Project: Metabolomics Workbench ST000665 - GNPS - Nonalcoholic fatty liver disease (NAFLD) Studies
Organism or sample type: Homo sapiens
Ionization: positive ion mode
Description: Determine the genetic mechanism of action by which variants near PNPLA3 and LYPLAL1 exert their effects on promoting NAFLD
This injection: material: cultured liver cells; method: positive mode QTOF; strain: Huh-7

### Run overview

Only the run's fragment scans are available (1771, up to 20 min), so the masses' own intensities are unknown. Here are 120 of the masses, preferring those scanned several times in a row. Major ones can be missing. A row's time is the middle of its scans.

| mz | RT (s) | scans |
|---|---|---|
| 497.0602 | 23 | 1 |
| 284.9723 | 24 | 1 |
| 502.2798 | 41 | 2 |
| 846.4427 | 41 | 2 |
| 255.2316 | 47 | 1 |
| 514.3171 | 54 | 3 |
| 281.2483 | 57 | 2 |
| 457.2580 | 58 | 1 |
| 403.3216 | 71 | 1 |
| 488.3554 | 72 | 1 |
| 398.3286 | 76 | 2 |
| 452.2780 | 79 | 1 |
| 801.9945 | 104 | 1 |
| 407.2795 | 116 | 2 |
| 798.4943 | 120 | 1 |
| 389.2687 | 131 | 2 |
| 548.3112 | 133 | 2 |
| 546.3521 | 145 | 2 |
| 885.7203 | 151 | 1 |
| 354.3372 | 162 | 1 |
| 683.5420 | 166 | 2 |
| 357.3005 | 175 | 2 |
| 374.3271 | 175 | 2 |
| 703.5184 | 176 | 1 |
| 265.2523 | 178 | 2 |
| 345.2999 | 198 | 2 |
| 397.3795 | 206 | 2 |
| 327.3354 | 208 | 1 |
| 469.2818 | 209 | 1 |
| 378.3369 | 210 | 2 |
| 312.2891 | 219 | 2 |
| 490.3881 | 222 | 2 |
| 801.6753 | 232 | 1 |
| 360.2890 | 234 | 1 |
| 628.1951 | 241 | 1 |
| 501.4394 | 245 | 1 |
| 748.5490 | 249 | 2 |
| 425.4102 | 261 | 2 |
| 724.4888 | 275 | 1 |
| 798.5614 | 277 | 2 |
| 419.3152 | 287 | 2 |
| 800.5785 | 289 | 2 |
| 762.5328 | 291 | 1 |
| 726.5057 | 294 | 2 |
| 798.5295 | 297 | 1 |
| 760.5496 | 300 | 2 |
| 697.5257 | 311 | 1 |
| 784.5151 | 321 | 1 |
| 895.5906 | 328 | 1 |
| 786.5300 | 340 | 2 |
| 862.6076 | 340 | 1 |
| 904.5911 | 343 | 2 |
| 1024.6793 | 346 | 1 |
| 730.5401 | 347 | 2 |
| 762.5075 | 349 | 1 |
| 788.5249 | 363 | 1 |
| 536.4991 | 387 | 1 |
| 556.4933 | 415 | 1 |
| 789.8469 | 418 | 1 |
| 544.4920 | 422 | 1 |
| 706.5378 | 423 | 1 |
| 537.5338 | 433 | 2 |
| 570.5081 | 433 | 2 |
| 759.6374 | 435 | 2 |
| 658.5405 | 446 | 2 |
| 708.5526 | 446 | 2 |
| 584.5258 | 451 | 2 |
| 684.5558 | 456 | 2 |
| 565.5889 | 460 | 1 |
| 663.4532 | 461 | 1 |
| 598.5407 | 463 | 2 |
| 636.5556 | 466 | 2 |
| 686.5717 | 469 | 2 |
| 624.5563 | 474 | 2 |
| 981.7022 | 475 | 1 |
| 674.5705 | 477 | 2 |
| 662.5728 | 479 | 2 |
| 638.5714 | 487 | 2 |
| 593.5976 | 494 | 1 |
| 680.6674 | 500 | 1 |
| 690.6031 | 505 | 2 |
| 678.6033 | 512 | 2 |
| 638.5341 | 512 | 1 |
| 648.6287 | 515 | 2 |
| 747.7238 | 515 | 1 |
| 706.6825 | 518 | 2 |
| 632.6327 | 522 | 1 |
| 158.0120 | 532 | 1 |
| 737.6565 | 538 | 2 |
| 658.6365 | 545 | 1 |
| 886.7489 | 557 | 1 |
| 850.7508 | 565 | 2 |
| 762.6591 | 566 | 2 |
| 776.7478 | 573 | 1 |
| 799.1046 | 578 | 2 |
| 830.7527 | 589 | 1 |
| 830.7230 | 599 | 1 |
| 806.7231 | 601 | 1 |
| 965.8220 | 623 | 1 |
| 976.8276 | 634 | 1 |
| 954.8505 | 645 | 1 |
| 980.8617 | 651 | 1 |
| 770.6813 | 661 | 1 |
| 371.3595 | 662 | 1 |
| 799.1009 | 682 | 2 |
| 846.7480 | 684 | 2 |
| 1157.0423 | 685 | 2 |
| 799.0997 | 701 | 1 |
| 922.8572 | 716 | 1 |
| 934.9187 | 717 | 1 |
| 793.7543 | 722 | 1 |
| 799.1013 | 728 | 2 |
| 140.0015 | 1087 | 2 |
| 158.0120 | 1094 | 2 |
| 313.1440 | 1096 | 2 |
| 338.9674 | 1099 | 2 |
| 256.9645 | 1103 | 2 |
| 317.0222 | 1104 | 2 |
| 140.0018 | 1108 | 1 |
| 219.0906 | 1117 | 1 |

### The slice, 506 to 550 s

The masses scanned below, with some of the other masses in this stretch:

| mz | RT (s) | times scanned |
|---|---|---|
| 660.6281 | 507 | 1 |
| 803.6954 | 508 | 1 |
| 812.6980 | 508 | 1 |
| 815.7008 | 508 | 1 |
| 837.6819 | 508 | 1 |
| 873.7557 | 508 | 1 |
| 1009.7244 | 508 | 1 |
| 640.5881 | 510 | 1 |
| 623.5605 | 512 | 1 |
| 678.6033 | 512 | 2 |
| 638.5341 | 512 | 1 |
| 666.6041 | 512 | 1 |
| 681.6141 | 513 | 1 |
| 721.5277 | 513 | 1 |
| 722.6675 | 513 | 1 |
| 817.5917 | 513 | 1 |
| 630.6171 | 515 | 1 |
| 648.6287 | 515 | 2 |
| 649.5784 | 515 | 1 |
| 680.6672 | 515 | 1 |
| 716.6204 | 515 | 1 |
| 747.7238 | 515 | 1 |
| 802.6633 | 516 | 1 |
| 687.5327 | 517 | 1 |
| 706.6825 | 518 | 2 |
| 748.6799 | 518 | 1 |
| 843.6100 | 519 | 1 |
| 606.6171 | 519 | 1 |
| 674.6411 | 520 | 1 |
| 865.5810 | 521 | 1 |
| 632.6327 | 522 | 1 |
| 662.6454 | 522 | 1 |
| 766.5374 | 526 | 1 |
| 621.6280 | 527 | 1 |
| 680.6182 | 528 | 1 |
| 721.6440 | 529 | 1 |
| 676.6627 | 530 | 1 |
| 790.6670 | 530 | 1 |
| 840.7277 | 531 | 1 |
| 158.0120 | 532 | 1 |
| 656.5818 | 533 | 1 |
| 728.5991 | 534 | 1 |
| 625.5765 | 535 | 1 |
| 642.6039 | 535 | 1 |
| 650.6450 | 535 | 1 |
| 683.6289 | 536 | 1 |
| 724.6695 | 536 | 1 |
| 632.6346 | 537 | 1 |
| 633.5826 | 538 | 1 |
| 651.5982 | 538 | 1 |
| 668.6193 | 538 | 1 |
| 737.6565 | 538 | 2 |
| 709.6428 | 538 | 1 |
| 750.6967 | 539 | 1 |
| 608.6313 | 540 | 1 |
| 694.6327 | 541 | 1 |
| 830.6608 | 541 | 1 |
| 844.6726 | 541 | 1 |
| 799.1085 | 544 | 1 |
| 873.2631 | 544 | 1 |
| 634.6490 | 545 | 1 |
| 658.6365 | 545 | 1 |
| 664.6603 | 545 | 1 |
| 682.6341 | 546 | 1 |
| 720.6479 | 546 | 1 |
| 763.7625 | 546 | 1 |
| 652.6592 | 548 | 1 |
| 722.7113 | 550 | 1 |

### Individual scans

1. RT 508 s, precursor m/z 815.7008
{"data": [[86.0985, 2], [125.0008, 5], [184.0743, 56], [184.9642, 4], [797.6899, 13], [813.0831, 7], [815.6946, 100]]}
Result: [M+H]+ of SM 42:1;O2, C47H95N2O6P (rule-based lipid annotation). Only the total of carbons and double bonds is known.
Fragment ions:
  125.0008: C2H6O4P+
  184.0743: C5H15NO4P+
  797.6899: C47H94N2O5P+ (H2O lost)
  815.6946: precursor

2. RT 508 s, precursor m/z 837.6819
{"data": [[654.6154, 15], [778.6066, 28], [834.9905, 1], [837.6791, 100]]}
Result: Elutes with scan 1, and together they fit one molecule, C47H95N2O6P, as [M+H]+ there and [M+Na]+ here. Probably SM 42:1;O2, C47H95N2O6P, as [M+Na]+. (p = 0.84).
Fragment ions:
  778.6066: C44H86NNaO6P+ (C3H9N lost)
  837.6791: precursor

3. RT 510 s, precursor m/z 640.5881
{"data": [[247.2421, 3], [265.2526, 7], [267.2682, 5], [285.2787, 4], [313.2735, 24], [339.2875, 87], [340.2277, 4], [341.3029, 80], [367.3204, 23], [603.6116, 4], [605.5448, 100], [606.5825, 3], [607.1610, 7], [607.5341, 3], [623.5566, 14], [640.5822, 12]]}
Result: Ion formula C39H78NO5+; adduct and structure open.

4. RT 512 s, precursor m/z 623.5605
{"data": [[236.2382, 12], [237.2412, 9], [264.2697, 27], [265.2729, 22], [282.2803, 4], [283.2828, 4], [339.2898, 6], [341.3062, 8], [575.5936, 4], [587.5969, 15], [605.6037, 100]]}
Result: Ion formula C39H75O5+; adduct and structure open. Much of the strong signal is not assigned to this ion.

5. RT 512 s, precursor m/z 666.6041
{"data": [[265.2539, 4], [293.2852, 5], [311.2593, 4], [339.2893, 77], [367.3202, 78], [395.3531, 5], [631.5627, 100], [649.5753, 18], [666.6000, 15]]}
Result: The fragments point to diacylglycerol: DG 18:1_20:1, C41H76O5, [M+NH4]+. Chain lengths come from the fragments; sn-positions and double-bond positions are open.
Fragment ions:
  293.2852: C20H37O+
  311.2593: C19H35O3+
  339.2893: C21H39O3+
  367.3202: C23H43O3+
  395.3531: C25H47O3+
  631.5627: C41H75O4+ (H2O + NH3 lost)
  649.5753: C41H77O5+ (NH3 lost)
  666.6000: precursor

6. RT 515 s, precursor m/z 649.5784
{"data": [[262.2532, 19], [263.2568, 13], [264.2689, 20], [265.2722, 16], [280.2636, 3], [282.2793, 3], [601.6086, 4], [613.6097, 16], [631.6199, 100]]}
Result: Comes out with scan 5, and the two masses fit one molecule, C41H76O5, as [M+NH4]+ there and [M+H]+ here. That would make the ion C41H77O5+.

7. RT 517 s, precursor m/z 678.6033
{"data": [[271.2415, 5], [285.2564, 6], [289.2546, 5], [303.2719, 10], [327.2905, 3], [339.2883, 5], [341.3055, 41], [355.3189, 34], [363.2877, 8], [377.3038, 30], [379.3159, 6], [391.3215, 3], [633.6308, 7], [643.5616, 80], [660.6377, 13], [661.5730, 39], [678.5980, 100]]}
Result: Lipid: DG 39:3 (C42H76O5, [M+NH4]+).
Fragment ions:
  271.2415: C20H31+
  285.2564: C21H33+
  289.2546: C20H33O+
  339.2883: C21H39O3+
  341.3055: C21H41O3+
  355.3189: C22H43O3+
  363.2877: C23H39O3+
  377.3038: C24H41O3+
  661.5730: C42H77O5+ (NH3 lost)
  678.5980: precursor

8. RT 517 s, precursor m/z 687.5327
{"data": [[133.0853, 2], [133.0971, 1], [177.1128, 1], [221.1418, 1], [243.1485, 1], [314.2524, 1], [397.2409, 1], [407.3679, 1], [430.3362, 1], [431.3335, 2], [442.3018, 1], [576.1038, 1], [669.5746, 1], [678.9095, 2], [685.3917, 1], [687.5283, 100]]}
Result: Comes out with scan 5, and the two masses fit one molecule, C41H76O5, as [M+NH4]+ there and [M+K]+ here. So this ion is probably C41H76KO5+.

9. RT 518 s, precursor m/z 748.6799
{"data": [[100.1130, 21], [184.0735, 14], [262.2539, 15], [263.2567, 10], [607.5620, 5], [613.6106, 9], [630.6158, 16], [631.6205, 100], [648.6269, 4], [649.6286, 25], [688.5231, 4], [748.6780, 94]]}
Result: Best ion formula, uncertain: C47H90NO5+. (p = 0.65).
Fragment ions:
  100.1130: C6H14N+
  262.2539: C18H32N+
  613.6106: C39H81O4+
  630.6158: C42H80NO2+
  631.6205: C46H79+
  648.6269: C42H82NO3+
  649.6286: C46H81O+
  748.6780: precursor

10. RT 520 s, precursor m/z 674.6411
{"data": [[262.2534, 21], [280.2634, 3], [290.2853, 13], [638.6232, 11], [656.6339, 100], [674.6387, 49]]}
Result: A weak lead: Cer 44:3;O2, C44H83NO3, [M+H]+. (p = 0.54).
Fragment ions:
  262.2534: C18H32N+
  290.2853: C20H36N+
  638.6232: C44H80NO+ (2 H2O lost)
  656.6339: C44H82NO2+ (H2O lost)
  674.6387: precursor

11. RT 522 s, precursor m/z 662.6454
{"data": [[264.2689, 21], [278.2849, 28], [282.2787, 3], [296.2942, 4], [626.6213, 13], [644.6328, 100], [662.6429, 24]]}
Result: A weak lead: Cer 43:2;O2, C43H83NO3, [M+H]+. (p = 0.59).
Fragment ions:
  264.2689: C18H34N+
  278.2849: C19H36N+
  296.2942: C19H38NO+
  626.6213: C43H80NO+ (2 H2O lost)
  644.6328: C43H82NO2+ (H2O lost)
  662.6429: precursor

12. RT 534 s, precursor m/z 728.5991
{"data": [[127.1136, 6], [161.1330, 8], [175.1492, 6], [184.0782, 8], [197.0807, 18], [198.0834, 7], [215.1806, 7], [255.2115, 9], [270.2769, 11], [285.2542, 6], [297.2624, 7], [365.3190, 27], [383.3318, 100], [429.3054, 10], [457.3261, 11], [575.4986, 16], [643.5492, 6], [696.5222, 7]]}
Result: Best ion formula, uncertain: C49H78NO3+. (p = 0.57).
Fragment ions:
  161.1330: C12H17+
  175.1492: C13H19+
  215.1806: C16H23+
  255.2115: C19H27+
  365.3190: C27H41+
  383.3318: C27H43O+
  429.3054: C30H39NO+•
  643.5492: C45H71O2+ (C4H7NO lost)

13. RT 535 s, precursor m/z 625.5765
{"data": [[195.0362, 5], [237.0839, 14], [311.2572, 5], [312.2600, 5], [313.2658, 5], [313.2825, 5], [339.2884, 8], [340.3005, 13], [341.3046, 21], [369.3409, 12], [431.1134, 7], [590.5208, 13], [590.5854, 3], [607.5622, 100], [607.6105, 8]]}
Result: Ion formula C39H77O5+; adduct and structure open. A better scan would help confirm this.

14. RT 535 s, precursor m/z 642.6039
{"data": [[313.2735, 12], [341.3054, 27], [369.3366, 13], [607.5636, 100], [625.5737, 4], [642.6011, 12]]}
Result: Fragments are those of a diacylglycerol. Mass fits DG 36:0, C39H76O5, as [M+NH4]+.
Fragment ions:
  313.2735: C19H37O3+
  341.3054: C21H41O3+
  369.3366: C23H45O3+
  607.5636: C39H75O4+ (H2O + NH3 lost)
  642.6011: precursor

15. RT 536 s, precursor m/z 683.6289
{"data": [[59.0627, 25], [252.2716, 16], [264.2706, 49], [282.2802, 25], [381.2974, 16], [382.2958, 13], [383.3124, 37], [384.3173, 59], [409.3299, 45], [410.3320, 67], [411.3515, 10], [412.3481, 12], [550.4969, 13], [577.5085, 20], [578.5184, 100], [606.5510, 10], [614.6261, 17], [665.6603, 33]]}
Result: Ion formula C41H83N2O5+; adduct and structure open. This ion alone may not settle the call.

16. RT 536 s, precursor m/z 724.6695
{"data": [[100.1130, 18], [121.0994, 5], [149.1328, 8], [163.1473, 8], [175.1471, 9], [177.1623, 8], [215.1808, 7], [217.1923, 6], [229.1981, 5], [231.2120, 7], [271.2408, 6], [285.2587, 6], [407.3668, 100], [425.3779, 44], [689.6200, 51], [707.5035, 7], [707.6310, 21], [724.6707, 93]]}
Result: Low-mass fragments fit 149.1328 C11H17+, 100.1130 C6H14N+.

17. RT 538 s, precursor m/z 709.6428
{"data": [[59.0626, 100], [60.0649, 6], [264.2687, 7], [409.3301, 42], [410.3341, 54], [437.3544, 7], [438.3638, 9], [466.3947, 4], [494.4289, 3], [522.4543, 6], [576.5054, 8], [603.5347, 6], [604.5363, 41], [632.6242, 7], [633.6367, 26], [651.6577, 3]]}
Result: Best ion formula, uncertain: C43H85N2O5+. This ion alone may not settle the call.

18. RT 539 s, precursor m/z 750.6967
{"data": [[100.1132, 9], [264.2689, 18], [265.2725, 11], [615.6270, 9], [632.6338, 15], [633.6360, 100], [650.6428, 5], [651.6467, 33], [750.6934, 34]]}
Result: Ranked ion formulas (unconfirmed): C47H92NO5+, score 0.88. Assuming C47H92NO5+: peaks explained: 651.6467 C46H83O+, 650.6428 C42H84NO3+, 633.6360 C46H81+, 632.6338 C42H82NO2+, 264.2689 C18H34N+.

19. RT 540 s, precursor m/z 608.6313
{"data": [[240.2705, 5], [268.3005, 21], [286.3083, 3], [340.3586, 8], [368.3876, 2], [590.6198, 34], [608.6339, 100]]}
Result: Likely formula C40H81NO2 ([M+H]+, ion C40H82NO2+).

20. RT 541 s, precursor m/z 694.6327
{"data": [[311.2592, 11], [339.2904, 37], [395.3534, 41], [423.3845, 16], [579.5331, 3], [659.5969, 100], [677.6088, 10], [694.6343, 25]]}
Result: Lipid: DG 40:2 (C43H80O5, [M+NH4]+).
Fragment ions:
  311.2592: C19H35O3+
  339.2904: C21H39O3+
  395.3534: C25H47O3+
  423.3845: C27H51O3+
  659.5969: C43H79O4+ (H2O + NH3 lost)
  677.6088: C43H81O5+ (NH3 lost)
  694.6343: precursor

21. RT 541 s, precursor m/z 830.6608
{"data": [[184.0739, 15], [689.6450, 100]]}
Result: Ion formula C47H93NO8P+; adduct and structure open. (p = 0.99). Likely class: Glycerophospholipids.
Fragment ions:
  184.0739: C5H15NO4P+
  689.6450: C45H85O4+

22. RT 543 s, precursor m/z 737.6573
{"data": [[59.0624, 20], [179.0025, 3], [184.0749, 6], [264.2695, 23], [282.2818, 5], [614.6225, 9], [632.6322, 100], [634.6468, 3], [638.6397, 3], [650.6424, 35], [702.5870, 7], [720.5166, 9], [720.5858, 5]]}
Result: Ranked ion formulas (unconfirmed): C48H85N2O3+, score 0.08.

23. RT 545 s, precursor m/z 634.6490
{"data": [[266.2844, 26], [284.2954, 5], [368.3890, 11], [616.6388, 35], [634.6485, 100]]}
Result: Ion formula C42H84NO2+; adduct and structure open. (p = 1.00).
Fragment ions:
  266.2844: C18H36N+
  284.2954: C18H38NO+
  368.3890: C24H50NO+
  616.6388: C42H82NO+ (H2O lost)
  634.6485: precursor

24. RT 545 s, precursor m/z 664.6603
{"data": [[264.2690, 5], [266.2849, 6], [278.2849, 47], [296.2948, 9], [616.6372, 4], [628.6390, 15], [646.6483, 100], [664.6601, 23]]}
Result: Ion formula C43H86NO3+; adduct and structure open. (p = 1.00). Likely class: Sphingolipids.
Fragment ions:
  264.2690: C18H34N+
  266.2849: C18H36N+
  278.2849: C19H36N+
  296.2948: C19H38NO+
  628.6390: C43H82NO+ (2 H2O lost)
  646.6483: C43H84NO2+ (H2O lost)
  664.6601: precursor

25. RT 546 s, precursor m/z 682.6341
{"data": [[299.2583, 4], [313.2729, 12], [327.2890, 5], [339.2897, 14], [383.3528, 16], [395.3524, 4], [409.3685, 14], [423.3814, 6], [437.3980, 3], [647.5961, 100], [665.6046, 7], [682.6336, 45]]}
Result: Best ion formula, uncertain: C42H84NO5+.
Fragment ions:
  299.2583: C18H35O3+
  313.2729: C19H37O3+
  327.2890: C20H39O3+
  339.2897: C21H39O3+
  383.3528: C24H47O3+
  395.3524: C25H47O3+
  409.3685: C26H49O3+
  423.3814: C27H51O3+
  647.5961: C42H79O4+ (H2O + NH3 lost)
  665.6046: C42H81O5+ (NH3 lost)
  682.6336: precursor

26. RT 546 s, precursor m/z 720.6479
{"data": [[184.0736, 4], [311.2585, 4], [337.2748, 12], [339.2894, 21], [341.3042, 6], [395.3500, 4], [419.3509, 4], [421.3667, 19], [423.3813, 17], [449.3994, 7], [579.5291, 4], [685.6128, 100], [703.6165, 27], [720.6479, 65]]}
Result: Ion formula C45H86NO5+; adduct and structure open. (p = 0.99).
Fragment ions:
  311.2585: C19H35O3+
  337.2748: C21H37O3+
  339.2894: C21H39O3+
  341.3042: C21H41O3+
  419.3509: C27H47O3+
  421.3667: C27H49O3+
  423.3813: C27H51O3+
  449.3994: C29H53O3+
  685.6128: C45H81O4+ (H2O + NH3 lost)
  720.6479: precursor

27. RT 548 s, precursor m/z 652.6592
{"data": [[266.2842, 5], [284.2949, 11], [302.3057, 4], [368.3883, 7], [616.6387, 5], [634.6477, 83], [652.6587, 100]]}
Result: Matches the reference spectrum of Cer 42:0;O2: C42H85NO3, ion [M+H]+.
Fragment ions:
  266.2842: C18H36N+
  284.2949: C18H38NO+
  302.3057: C18H40NO2+
  368.3883: C24H50NO+
  616.6387: C42H82NO+ (2 H2O lost)
  634.6477: C42H84NO2+ (H2O lost)
  652.6587: precursor

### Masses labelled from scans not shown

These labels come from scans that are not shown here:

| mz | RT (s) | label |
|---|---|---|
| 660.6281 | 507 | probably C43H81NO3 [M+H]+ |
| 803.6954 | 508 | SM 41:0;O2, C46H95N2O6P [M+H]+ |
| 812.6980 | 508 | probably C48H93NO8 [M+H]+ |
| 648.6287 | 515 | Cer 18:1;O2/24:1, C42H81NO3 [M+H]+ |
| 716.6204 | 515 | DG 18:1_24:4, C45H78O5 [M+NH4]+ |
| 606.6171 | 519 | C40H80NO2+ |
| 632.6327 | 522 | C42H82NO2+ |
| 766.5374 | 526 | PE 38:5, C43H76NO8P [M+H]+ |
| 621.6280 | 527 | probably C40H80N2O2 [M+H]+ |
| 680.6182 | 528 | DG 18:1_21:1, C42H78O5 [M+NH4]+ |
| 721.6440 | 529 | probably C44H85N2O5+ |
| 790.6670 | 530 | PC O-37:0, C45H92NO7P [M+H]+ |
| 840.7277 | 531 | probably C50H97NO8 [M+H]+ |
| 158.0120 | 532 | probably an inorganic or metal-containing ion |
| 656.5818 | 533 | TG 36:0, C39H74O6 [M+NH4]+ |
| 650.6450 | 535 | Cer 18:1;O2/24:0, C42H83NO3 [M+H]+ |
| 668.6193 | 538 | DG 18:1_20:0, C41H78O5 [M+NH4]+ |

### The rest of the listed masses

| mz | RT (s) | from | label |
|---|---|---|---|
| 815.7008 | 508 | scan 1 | SM 42:1;O2, C47H95N2O6P [M+H]+ |
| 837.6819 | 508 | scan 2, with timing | probably [M+Na]+ of the molecule that gives 815.7008 (SM 42:1;O2) |
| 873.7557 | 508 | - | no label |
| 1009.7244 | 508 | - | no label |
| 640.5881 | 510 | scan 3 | probably C39H78NO5+ |
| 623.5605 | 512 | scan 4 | probably C39H75O5+ (the spectrum may be mixed) |
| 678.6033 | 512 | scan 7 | DG 39:3, C42H76O5 [M+NH4]+ |
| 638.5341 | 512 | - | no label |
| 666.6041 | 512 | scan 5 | DG 18:1_20:1, C41H76O5 [M+NH4]+ |
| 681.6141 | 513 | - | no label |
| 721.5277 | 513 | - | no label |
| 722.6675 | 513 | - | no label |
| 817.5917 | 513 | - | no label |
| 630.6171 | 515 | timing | probably [M+H-H2O]+ of the molecule that gives 648.6287 (Cer 18:1;O2/24:1) |
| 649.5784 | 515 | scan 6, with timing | probably [M+H]+ of the molecule that gives 666.6041 (DG 18:1_20:1) |
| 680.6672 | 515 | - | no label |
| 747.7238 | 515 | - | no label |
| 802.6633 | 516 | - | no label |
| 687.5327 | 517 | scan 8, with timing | probably [M+K]+ of the molecule that gives 666.6041 (DG 18:1_20:1) |
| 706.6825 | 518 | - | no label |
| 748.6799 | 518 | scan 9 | tentatively C47H90NO5+ |
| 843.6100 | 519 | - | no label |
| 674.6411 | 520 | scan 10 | tentatively Cer 44:3;O2, C44H83NO3 [M+H]+ |
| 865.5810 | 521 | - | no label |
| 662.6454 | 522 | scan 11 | tentatively Cer 43:2;O2, C43H83NO3 [M+H]+ |
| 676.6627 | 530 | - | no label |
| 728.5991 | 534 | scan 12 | tentatively C49H78NO3+ |
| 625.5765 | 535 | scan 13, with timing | probably [M+H]+ of the molecule that gives 642.6039 (DG 36:0) |
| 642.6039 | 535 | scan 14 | DG 36:0, C39H76O5 [M+NH4]+ |
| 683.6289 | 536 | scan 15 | probably C41H83N2O5+ |
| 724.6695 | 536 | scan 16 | no label |
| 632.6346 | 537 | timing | probably [M+H-H2O]+ of the molecule that gives 650.6450 (Cer 18:1;O2/24:0) |
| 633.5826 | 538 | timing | probably [M+H-H2O]+ of the molecule that gives 668.6193 (DG 18:1_20:0) |
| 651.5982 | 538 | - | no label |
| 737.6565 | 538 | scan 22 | no label |
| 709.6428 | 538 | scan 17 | tentatively C43H85N2O5+ |
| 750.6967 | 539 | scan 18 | no label |
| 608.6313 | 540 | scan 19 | probably C40H81NO2 [M+H]+ |
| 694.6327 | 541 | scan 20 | DG 40:2, C43H80O5 [M+NH4]+ |
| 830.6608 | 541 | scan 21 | C47H93NO8P+ |
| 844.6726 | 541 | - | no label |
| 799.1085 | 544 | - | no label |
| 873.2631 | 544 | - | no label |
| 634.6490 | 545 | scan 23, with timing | probably [M+H-H2O]+ of the molecule that gives 652.6592 (putatively Cer 42:0;O2) |
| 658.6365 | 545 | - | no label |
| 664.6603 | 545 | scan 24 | C43H86NO3+ |
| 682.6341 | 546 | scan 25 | tentatively C42H84NO5+ |
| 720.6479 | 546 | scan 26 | C45H86NO5+ |
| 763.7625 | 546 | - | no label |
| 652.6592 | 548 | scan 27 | putatively Cer 42:0;O2, C42H85NO3 [M+H]+ |
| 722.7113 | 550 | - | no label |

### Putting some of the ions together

- At 508 s, 2 masses probably come from one molecule, SM 42:1;O2 (C47H95N2O6P): 815.7008 [M+H]+ and 837.6819 [M+Na]+.
- At 512 s, 3 masses probably come from one molecule, DG 18:1_20:1 (C41H76O5): 666.6041 [M+NH4]+, 649.5784 [M+H]+ and 687.5327 [M+K]+.
- At 515 s, 2 masses probably come from one molecule, Cer 18:1;O2/24:1 (C42H81NO3): 648.6287 [M+H]+ and 630.6171 [M+H-H2O]+.
- At 535 s, 2 masses probably come from one molecule, DG 36:0 (C39H76O5): 642.6039 [M+NH4]+ and 625.5765 [M+H]+.
- At 535 s, 2 masses probably come from one molecule, Cer 18:1;O2/24:0 (C42H83NO3): 650.6450 [M+H]+ and 632.6346 [M+H-H2O]+.
- At 538 s, 2 masses probably come from one molecule, DG 18:1_20:0 (C41H78O5): 668.6193 [M+NH4]+ and 633.5826 [M+H-H2O]+.
- At 548 s, 2 masses probably come from one molecule, putatively Cer 42:0;O2 (C42H85NO3): 652.6592 [M+H]+ and 634.6490 [M+H-H2O]+.